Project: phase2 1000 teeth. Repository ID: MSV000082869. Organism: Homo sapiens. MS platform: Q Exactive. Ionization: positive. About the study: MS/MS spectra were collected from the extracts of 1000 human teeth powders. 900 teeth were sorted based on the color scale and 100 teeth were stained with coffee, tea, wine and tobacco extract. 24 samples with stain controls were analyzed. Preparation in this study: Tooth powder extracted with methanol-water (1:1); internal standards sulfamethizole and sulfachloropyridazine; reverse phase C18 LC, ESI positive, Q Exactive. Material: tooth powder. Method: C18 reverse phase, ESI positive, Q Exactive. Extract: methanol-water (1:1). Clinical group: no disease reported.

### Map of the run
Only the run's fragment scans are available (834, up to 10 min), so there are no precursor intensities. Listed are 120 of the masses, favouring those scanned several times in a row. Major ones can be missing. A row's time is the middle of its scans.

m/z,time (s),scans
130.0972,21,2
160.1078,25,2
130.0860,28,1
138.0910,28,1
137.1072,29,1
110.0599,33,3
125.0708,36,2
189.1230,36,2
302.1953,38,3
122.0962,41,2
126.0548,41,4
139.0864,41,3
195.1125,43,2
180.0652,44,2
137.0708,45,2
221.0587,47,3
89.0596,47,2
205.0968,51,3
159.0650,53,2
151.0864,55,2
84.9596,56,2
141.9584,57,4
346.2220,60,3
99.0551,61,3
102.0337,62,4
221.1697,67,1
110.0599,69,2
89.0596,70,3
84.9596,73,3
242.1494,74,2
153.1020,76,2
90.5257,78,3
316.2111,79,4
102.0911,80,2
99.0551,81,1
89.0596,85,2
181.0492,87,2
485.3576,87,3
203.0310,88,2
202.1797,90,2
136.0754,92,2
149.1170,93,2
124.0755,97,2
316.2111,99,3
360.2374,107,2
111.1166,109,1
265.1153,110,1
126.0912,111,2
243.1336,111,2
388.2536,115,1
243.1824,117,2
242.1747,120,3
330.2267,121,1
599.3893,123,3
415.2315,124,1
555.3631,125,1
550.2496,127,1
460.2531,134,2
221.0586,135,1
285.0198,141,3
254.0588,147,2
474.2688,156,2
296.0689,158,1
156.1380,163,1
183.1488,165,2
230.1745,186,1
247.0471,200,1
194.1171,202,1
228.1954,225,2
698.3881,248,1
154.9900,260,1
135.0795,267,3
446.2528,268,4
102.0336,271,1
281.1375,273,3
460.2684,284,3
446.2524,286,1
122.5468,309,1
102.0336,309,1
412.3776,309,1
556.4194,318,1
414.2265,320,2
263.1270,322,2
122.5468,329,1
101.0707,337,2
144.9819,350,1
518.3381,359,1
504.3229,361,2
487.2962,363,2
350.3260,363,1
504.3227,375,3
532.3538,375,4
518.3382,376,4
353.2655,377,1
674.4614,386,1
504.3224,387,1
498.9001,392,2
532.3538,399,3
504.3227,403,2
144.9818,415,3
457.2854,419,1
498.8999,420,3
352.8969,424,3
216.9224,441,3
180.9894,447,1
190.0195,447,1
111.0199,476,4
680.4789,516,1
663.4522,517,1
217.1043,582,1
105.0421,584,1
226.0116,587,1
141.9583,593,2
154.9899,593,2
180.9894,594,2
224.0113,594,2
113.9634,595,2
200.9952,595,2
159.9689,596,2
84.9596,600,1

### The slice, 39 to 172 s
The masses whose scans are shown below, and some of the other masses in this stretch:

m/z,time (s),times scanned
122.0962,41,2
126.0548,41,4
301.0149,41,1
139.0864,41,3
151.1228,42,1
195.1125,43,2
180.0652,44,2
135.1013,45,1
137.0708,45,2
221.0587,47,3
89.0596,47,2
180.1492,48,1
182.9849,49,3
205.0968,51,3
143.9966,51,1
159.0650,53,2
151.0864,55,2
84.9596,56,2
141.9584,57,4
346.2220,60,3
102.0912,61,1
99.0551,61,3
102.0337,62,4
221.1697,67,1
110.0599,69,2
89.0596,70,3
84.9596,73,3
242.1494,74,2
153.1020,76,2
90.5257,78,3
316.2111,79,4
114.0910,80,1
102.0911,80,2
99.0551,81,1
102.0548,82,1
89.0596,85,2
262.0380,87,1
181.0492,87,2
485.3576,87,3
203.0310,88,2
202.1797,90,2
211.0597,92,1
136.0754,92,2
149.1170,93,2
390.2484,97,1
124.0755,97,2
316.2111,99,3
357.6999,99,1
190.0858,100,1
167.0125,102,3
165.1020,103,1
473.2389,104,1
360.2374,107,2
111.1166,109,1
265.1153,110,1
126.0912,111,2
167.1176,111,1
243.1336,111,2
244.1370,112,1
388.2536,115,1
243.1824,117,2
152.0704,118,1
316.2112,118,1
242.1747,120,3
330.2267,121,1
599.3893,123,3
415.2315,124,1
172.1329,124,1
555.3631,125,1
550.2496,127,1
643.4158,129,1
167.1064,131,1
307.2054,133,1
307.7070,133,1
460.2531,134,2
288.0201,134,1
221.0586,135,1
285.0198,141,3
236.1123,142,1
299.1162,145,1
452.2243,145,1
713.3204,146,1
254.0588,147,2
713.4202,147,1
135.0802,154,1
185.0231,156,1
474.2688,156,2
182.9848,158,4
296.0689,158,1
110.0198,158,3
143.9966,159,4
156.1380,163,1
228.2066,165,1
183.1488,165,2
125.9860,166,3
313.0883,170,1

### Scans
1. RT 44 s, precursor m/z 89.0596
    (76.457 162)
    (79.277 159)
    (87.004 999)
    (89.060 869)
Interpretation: Best ion formula, uncertain: C4H9O2+. A better scan would help confirm this.

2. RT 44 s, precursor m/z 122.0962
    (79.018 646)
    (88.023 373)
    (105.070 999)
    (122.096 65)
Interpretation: Ion formula C8H12N+; adduct and structure open. Much of the strong signal is not assigned to this ion.

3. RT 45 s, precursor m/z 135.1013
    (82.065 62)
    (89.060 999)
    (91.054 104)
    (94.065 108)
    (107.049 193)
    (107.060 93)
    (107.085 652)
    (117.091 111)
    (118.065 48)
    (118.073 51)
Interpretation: Mass differences fit H2O to 117.091, C2H6O to 89.060. By mass alone: 117.091 C6H13O2+, 89.060 C4H9O2+.

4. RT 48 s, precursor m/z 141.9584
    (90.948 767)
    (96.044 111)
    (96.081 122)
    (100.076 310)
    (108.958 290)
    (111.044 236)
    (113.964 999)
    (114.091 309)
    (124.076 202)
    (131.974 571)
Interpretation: Probably not a sample metabolite as such: iron adduct ion, FeC3H4NO2+. Estimated probability 0.97.

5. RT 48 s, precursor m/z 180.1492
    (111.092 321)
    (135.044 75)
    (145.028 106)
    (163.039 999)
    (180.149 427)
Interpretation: Ion formula C10H18N3+; adduct and structure open. A better scan would help confirm this. Much of the strong signal is not assigned to this ion.

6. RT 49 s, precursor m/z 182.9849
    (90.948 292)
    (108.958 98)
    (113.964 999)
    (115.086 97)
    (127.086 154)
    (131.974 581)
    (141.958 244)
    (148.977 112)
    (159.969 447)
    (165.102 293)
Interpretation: Probably not a sample metabolite as such: iron adduct ion, FeC5H7N2O2+. Estimated probability 0.91.

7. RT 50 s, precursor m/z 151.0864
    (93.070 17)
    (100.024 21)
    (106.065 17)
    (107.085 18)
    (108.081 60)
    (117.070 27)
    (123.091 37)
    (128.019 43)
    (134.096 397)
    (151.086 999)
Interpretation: Likely formula C8H10N2O ([M+H]+, ion C8H11N2O+).

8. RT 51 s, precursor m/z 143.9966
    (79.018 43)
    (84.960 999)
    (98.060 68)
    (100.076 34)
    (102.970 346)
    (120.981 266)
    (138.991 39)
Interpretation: Probably not a sample metabolite as such: calcium adduct ion, CaC3H6NO3+. Estimated probability 0.58.

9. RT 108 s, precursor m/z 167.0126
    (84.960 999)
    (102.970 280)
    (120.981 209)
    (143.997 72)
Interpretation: Likely inorganic or metal-containing ion. Estimated probability 0.80.

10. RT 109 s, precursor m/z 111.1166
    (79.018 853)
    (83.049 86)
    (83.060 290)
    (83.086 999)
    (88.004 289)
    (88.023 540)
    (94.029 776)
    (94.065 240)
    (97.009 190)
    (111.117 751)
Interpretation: Ion formula C8H15+; adduct and structure open. A better scan would help confirm this.

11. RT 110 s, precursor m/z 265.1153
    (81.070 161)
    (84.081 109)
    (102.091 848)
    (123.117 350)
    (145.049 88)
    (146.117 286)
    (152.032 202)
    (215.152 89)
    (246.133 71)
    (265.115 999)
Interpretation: Likely formula C11H18N2O4 ([M+Na]+, ion C11H18N2NaO4+). Estimated probability 0.76.
Chance of each structure for C11H18N2O4 [M+Na]+: Pyroglutamylleucine, CC(C)CC(NC(=O)C1CCC(=O)N1)C(=O)O (0.10) | CC(C)CC1NC(=O)C(CCC(=O)O)NC1=O (0.07) | PyroglutamylIsoleucine, CCC(C)C(NC(=O)C1CCC(=O)N1)C(=O)O (0.05) | not listed (0.78)
Peaks: 81.070 C6H9+ | 84.081 C5H10N+ | 102.091 C5H12NO+ | 123.117 C9H15+ | 145.049 C6H9O4+ | 146.117 C7H16NO2+ | 152.032 C5H7NNaO3+ | 265.115 C11H18N2NaO4+ precursor

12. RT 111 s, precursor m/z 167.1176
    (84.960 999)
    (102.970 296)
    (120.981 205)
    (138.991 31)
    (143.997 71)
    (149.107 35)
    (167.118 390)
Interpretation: Ion formula C9H15N2O+; adduct and structure open. A better scan would help confirm this. Much of the strong signal is not assigned to this ion.

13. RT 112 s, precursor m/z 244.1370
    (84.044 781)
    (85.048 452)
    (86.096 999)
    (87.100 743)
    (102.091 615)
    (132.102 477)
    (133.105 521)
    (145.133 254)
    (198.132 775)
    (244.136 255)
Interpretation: Best ion formula, uncertain: C11H19N2O4+. What was isolated is the M+1 isotope of that ion. Estimated probability 0.62.

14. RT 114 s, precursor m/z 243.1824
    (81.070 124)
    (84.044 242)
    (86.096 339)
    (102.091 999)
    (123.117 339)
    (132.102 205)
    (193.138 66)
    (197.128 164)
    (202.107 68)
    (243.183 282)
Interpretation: By mass alone: 132.102 C6H14NO2+, 123.117 C9H15+, 102.091 C5H12NO+, 86.096 C5H12N+, 84.044 C4H6NO+, 81.070 C6H9+.

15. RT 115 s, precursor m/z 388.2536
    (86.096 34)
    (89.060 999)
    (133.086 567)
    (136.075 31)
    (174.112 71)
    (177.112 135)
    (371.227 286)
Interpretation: Likely Octaethylene glycol, OCCOCCOCCOCCOCCOCCOCCOCCO (C16H34O9, [M+NH4]+). Estimated probability 0.90.
Chance of each structure for C16H34O9 [M+NH4]+: Octaethylene glycol, OCCOCCOCCOCCOCCOCCOCCOCCO (0.90) | not listed (0.10)
Peaks: 89.060 C4H9O2+ (*CCOCCO) | 133.086 C6H13O3+ (*CCOCCOCCO) | 174.112 C8H16NO3+ | 177.112 C8H17O4+ (*CCOCCOCCOCCO) | 371.227 C16H35O9+ loss of NH3

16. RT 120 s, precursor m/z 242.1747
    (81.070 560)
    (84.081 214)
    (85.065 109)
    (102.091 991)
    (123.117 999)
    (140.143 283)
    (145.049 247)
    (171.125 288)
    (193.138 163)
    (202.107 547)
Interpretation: Best ion formula, uncertain: C13H24NO3+. Another ion of the same compound would help confirm this. Estimated probability 0.81.
Peaks: 81.070 C6H9+ | 85.065 C5H9O+ | 123.117 C9H15+

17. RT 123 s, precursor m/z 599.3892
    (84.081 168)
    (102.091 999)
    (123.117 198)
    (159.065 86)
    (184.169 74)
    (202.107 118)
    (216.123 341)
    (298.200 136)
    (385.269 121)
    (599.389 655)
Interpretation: Ranked ion formulas (unconfirmed): C31H55N2O9+, score 0.57. If C31H55N2O9+: assigned ions: 385.269 C20H37N2O5+, 298.200 C16H28NO4+, 216.123 C10H18NO4+, 202.107 C9H16NO4+, 184.169 C11H22NO+, 159.065 C7H11O4+, 123.117 C9H15+, 102.091 C5H12NO+, 84.081 C5H10N+.

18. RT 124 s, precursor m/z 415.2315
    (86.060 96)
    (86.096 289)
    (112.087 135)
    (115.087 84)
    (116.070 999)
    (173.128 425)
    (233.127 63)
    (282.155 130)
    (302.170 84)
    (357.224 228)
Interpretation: Best ion formula, uncertain: C20H32N4NaO4+. Another ion of the same compound would help confirm this. Estimated probability 0.50.
Peaks: 86.060 C4H8NO+ | 86.096 C5H12N+ | 112.087 C5H10N3+ | 115.087 C5H11N2O+ | 116.070 C5H10NO2+ | 173.128 C8H17N2O2+ | 233.127 C13H17N2O2+

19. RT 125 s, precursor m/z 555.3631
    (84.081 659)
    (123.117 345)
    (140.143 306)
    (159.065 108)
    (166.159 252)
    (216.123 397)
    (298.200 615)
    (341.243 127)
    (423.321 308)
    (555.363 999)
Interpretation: Likely formula C29H50N2O8 ([M+H]+, ion C29H51N2O8+). Estimated probability 0.88.
Peaks: 84.081 C5H10N+ | 123.117 C9H15+ | 140.143 C9H18N+ | 159.065 C7H11O4+ | 166.159 C11H20N+ | 216.123 C10H18NO4+ | 298.200 C16H28NO4+ | 341.243 C18H33N2O4+ | 423.321 C24H43N2O4+ | 555.363 C29H51N2O8+ precursor

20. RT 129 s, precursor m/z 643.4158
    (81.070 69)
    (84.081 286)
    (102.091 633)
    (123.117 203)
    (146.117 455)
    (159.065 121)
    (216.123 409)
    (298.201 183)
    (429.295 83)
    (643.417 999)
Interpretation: Best ion formula, uncertain: C33H59N2O10+. Estimated probability 0.59.
Peaks: 81.070 C6H9+ | 84.081 C5H10N+ | 102.091 C5H12NO+ | 123.117 C9H15+ | 146.117 C7H16NO2+ | 159.065 C7H11O4+ | 216.123 C10H18NO4+ | 298.201 C16H28NO4+ | 429.295 C22H41N2O6+ | 643.417 C33H59N2O10+ precursor

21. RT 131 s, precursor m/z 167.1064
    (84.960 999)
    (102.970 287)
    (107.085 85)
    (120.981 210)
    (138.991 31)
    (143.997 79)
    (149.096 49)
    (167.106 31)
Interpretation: Best ion formula, uncertain: C10H15O2+. May be an in-source fragment. Much of the strong signal is not assigned to this ion.

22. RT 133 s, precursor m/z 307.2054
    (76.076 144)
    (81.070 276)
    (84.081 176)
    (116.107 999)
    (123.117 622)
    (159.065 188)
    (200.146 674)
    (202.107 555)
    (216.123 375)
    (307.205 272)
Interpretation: By mass alone: 123.117 C9H15+, 116.107 C6H14NO+, 84.081 C5H10N+, 81.070 C6H9+, 76.076 C3H10NO+.

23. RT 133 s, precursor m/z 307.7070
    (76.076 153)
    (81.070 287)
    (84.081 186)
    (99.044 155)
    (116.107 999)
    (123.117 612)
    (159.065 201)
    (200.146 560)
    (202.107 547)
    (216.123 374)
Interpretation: By mass alone: 99.044 C5H7O2+, 84.081 C5H10N+, 81.070 C6H9+, 76.076 C3H10NO+.

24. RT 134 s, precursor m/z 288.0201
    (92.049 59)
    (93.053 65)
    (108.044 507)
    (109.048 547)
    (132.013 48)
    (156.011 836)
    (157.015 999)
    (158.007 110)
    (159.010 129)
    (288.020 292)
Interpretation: Likely Cc1onc(NS(=O)(=O)c2ccc(N)cc2)c1Cl (C10H10ClN3O3S, [M+H]+). Estimated probability 0.73.
Chance of each structure for C10H10ClN3O3S [M+H]+: Cc1onc(NS(=O)(=O)c2ccc(N)cc2)c1Cl (0.73) | not listed (0.27)
Peaks: 92.049 C6H6N+ (*c1ccc(N)cc1) | 108.044 C6H6NO+ | 156.011 C6H6NO2S+ (*S(=O)(=O)c1ccc(N)cc1) | 159.010 C6H7O3S+ | 288.020 C10H11ClN3O3S+ precursor

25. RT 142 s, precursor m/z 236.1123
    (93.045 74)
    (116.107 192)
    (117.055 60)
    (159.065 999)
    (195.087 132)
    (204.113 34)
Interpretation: Likely triacetin, CC(=O)OCC(COC(C)=O)OC(C)=O (C9H14O6, [M+NH4]+). Estimated probability 0.86.
Chance of each structure for C9H14O6 [M+NH4]+: triacetin, CC(=O)OCC(COC(C)=O)OC(C)=O (0.86) | not listed (0.14)
Peaks: 117.055 C5H9O3+ | 159.065 C7H11O4+ loss of C2H7NO2

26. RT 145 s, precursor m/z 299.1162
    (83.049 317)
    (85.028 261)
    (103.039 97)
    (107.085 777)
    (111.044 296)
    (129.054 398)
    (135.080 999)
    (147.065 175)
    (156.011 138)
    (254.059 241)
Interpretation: Mass differences fit C2H7N to 254.059. By mass alone: 147.065 C6H11O4+, 135.080 C9H11O+, 129.054 C6H9O3+, 111.044 C6H7O2+, 107.085 C8H11+, 103.039 C4H7O3+, 85.028 C4H5O2+, 83.049 C5H7O+. Ranked ion formulas (unconfirmed): C12H19N4O3S+, score 0.26; C11H25O5P2+, score 0.12.

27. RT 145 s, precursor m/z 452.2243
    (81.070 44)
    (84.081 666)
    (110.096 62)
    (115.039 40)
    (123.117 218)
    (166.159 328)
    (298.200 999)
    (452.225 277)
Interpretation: Tentatively COC(=O)CCC(=O)OCCN1C(C)(C)CC(OC(=O)CCC(=O)OC)CC1(C)C (C21H35NO8, [M+Na]+). Estimated probability 0.52.
Chance of each structure for C21H35NO8 [M+Na]+: COC(=O)CCC(=O)OCCN1C(C)(C)CC(OC(=O)CCC(=O)OC)CC1(C)C (0.52) | not listed (0.48)
Peaks: 81.070 C6H9+ | 84.081 C5H10N+ | 110.096 C7H12N+ | 115.039 C5H7O3+ | 123.117 C9H15+ | 166.159 C11H20N+ | 298.200 C16H28NO4+ | 452.225 C21H35NNaO8+ precursor

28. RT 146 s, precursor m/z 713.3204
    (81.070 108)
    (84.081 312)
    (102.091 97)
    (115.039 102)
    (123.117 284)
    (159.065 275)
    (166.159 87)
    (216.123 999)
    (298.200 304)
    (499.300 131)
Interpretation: By mass alone: 166.159 C11H20N+, 159.065 C7H11O4+, 123.117 C9H15+, 115.039 C5H7O3+, 102.091 C5H12NO+, 84.081 C5H10N+, 81.070 C6H9+.

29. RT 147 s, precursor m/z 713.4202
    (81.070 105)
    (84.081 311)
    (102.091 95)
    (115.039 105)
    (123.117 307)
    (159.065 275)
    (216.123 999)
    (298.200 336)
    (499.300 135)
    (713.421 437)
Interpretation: Best ion formula, uncertain: C36H61N2O12+. Estimated probability 0.67.
Peaks: 81.070 C6H9+ | 84.081 C5H10N+ | 102.091 C5H12NO+ | 115.039 C5H7O3+ | 123.117 C9H15+ | 159.065 C7H11O4+ | 216.123 C10H18NO4+ | 298.200 C16H28NO4+ | 499.300 C25H43N2O8+ | 713.421 C36H61N2O12+ precursor

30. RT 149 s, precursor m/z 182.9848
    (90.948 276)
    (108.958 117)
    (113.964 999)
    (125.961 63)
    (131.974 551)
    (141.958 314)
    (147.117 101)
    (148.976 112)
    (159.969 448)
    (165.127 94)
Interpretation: Likely inorganic or metal-containing ion. Estimated probability 0.80.

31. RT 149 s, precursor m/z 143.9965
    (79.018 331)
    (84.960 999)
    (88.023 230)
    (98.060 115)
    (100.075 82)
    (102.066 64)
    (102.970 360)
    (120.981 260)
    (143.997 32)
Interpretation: Probably not a sample metabolite as such: calcium adduct ion, CaC3H6NO3+. Estimated probability 0.58.

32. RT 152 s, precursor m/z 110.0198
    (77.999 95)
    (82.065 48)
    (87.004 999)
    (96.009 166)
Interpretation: Likely inorganic or metal-containing ion. Estimated probability 0.92.

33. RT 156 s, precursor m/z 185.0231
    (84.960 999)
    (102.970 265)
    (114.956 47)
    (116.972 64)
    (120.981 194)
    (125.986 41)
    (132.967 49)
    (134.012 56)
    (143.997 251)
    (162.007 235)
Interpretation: Probably not a sample metabolite as such: calcium adduct ion, CaC5H9N2O3+. Estimated probability 0.93.

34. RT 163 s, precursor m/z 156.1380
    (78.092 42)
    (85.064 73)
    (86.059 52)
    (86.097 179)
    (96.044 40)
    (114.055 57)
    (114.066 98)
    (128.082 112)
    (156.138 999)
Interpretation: Best ion formula, uncertain: C9H18NO+.

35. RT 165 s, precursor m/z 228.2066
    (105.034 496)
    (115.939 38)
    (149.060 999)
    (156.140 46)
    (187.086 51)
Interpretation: Best ion formula, uncertain: C12H26N3O+. A better scan would help confirm this.

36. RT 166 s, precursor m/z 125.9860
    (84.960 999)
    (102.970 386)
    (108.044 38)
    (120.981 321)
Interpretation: Probably not a sample metabolite as such: calcium adduct ion, CaC3H4NO2+. Estimated probability 0.65.

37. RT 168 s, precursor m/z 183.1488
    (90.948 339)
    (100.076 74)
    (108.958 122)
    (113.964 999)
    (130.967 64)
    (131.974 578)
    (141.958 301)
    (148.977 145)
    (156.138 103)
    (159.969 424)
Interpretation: Best ion formula, uncertain: C10H19N2O+. A better scan would help confirm this. Much of the strong signal is not assigned to this ion.

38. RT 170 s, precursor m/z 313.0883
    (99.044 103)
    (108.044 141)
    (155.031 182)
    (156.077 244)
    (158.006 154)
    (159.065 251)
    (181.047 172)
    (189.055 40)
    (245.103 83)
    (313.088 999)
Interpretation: Likely formula C12H18O8 ([M+Na]+, ion C12H18NaO8+). Estimated probability 0.76.
Chance of each structure for C12H18O8 [M+Na]+: 2-(3-acetyloxypropanoyloxy)ethyl 3-acetyloxypropanoate, CC(=O)OCCC(=O)OCCOC(=O)CCOC(C)=O (0.17) | COC(=O)CCC(=O)OCCOC(=O)CCC(=O)OC (0.13) | 2,3-diacetyloxypropyl 2-acetyloxypropanoate, CC(=O)OCC(COC(=O)C(C)OC(C)=O)OC(C)=O (0.03) | 2-(2-acetyloxypropanoyloxy)ethyl 2-acetyloxypropanoate, CC(=O)OC(C)C(=O)OCCOC(=O)C(C)OC(C)=O (0.03) | not listed (0.64)
Peaks: 99.044 C5H7O2+ | 155.031 C5H8NaO4+ | 159.065 C7H11O4+ | 181.047 C7H10NaO4+ | 189.055 C11H9O3+ | 313.088 C12H18NaO8+ precursor

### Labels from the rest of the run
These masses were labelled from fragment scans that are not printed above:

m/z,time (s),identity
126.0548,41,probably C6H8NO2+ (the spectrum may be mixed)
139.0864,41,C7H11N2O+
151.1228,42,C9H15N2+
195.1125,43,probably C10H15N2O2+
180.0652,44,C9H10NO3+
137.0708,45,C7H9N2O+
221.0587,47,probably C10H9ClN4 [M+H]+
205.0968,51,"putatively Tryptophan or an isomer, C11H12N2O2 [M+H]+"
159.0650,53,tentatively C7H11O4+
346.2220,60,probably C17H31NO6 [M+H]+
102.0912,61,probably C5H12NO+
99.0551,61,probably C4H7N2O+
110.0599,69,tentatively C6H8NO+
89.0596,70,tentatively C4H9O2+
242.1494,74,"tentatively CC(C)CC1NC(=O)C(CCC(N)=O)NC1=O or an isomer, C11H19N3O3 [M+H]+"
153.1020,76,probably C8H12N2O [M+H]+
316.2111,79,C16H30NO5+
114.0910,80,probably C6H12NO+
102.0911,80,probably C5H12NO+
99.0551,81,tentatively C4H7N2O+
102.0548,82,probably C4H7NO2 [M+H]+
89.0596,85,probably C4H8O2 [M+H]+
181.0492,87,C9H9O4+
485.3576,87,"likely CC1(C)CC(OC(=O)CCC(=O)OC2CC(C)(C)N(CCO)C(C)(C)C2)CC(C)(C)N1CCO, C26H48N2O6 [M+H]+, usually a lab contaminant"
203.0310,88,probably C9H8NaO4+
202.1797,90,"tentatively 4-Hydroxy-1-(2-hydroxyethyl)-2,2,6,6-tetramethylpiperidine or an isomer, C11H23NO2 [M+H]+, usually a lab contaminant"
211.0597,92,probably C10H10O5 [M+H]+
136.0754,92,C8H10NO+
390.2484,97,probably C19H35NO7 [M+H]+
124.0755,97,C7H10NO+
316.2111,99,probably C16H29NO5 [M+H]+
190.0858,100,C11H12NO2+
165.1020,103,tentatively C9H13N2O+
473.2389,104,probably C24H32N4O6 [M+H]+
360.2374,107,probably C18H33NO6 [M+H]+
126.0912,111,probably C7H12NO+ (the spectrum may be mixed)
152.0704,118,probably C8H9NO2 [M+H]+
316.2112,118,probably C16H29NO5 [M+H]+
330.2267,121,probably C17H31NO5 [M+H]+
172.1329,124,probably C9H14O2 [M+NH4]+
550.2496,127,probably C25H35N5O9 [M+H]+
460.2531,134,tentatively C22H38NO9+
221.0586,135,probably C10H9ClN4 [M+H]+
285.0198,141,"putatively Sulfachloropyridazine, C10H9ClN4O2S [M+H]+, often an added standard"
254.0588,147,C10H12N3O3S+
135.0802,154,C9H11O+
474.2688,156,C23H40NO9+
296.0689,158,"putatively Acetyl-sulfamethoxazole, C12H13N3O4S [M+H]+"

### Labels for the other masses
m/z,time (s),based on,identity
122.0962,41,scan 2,probably C8H12N+ (the spectrum may be mixed)
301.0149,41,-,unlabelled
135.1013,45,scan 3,unlabelled
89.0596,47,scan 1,tentatively C4H9O2+
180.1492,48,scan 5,probably C10H18N3+ (the spectrum may be mixed)
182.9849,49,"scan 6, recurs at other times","probably an iron adduct ion (perhaps background, or a peak's tail)"
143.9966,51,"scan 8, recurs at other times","probably a calcium adduct ion (perhaps background, or a peak's tail)"
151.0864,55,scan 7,probably C8H10N2O [M+H]+
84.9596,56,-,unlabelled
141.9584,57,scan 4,probably an iron adduct ion
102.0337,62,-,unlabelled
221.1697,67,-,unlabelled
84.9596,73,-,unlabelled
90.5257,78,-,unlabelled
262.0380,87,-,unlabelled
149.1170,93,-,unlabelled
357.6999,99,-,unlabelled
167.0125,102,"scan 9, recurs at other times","probably an inorganic or metal-containing ion (perhaps background, or a peak's tail)"
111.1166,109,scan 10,probably C8H15+
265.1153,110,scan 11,probably C11H18N2O4 [M+Na]+
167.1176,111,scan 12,probably C9H15N2O+ (the spectrum may be mixed)
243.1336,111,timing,probably [M+H]+ of the molecule that gives 265.1153 (C11H18N2O4)
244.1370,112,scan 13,perhaps an isotope peak of C11H19N2O4+
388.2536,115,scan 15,"likely Octaethylene glycol, C16H34O9 [M+NH4]+, usually a lab contaminant"
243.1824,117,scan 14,unlabelled
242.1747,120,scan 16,tentatively C13H24NO3+
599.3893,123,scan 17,unlabelled
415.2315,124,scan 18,tentatively C20H32N4NaO4+
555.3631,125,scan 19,probably C29H50N2O8 [M+H]+
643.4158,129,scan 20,tentatively C33H59N2O10+
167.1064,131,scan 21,tentatively C10H15O2+ (the spectrum may be mixed)
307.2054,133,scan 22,unlabelled
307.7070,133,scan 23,unlabelled
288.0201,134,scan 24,"likely Cc1onc(NS(=O)(=O)c2ccc(N)cc2)c1Cl, C10H10ClN3O3S [M+H]+, often an added standard"
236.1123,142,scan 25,"likely triacetin, C9H14O6 [M+NH4]+"
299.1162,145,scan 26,unlabelled
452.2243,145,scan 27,"tentatively COC(=O)CCC(=O)OCCN1C(C)(C)CC(OC(=O)CCC(=O)OC)CC1(C)C, C21H35NO8 [M+Na]+, usually a lab contaminant"
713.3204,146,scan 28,unlabelled
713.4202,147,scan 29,tentatively C36H61N2O12+
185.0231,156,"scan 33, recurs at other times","probably a calcium adduct ion (perhaps background, or a peak's tail)"
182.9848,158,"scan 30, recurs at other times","probably an inorganic or metal-containing ion (perhaps background, or a peak's tail)"
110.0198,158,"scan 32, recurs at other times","probably an inorganic or metal-containing ion (perhaps background, or a peak's tail)"
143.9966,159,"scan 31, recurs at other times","probably a calcium adduct ion (perhaps background, or a peak's tail)"
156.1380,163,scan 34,tentatively C9H18NO+
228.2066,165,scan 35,tentatively C12H26N3O+
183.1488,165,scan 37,tentatively C10H19N2O+ (the spectrum may be mixed)
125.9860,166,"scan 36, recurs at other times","probably a calcium adduct ion (perhaps background, or a peak's tail)"
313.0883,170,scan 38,probably C12H18O8 [M+Na]+

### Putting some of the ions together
- At 110 s, 2 masses probably come from one molecule, C11H18N2O4: 265.1153 [M+Na]+ and 243.1336 [M+H]+.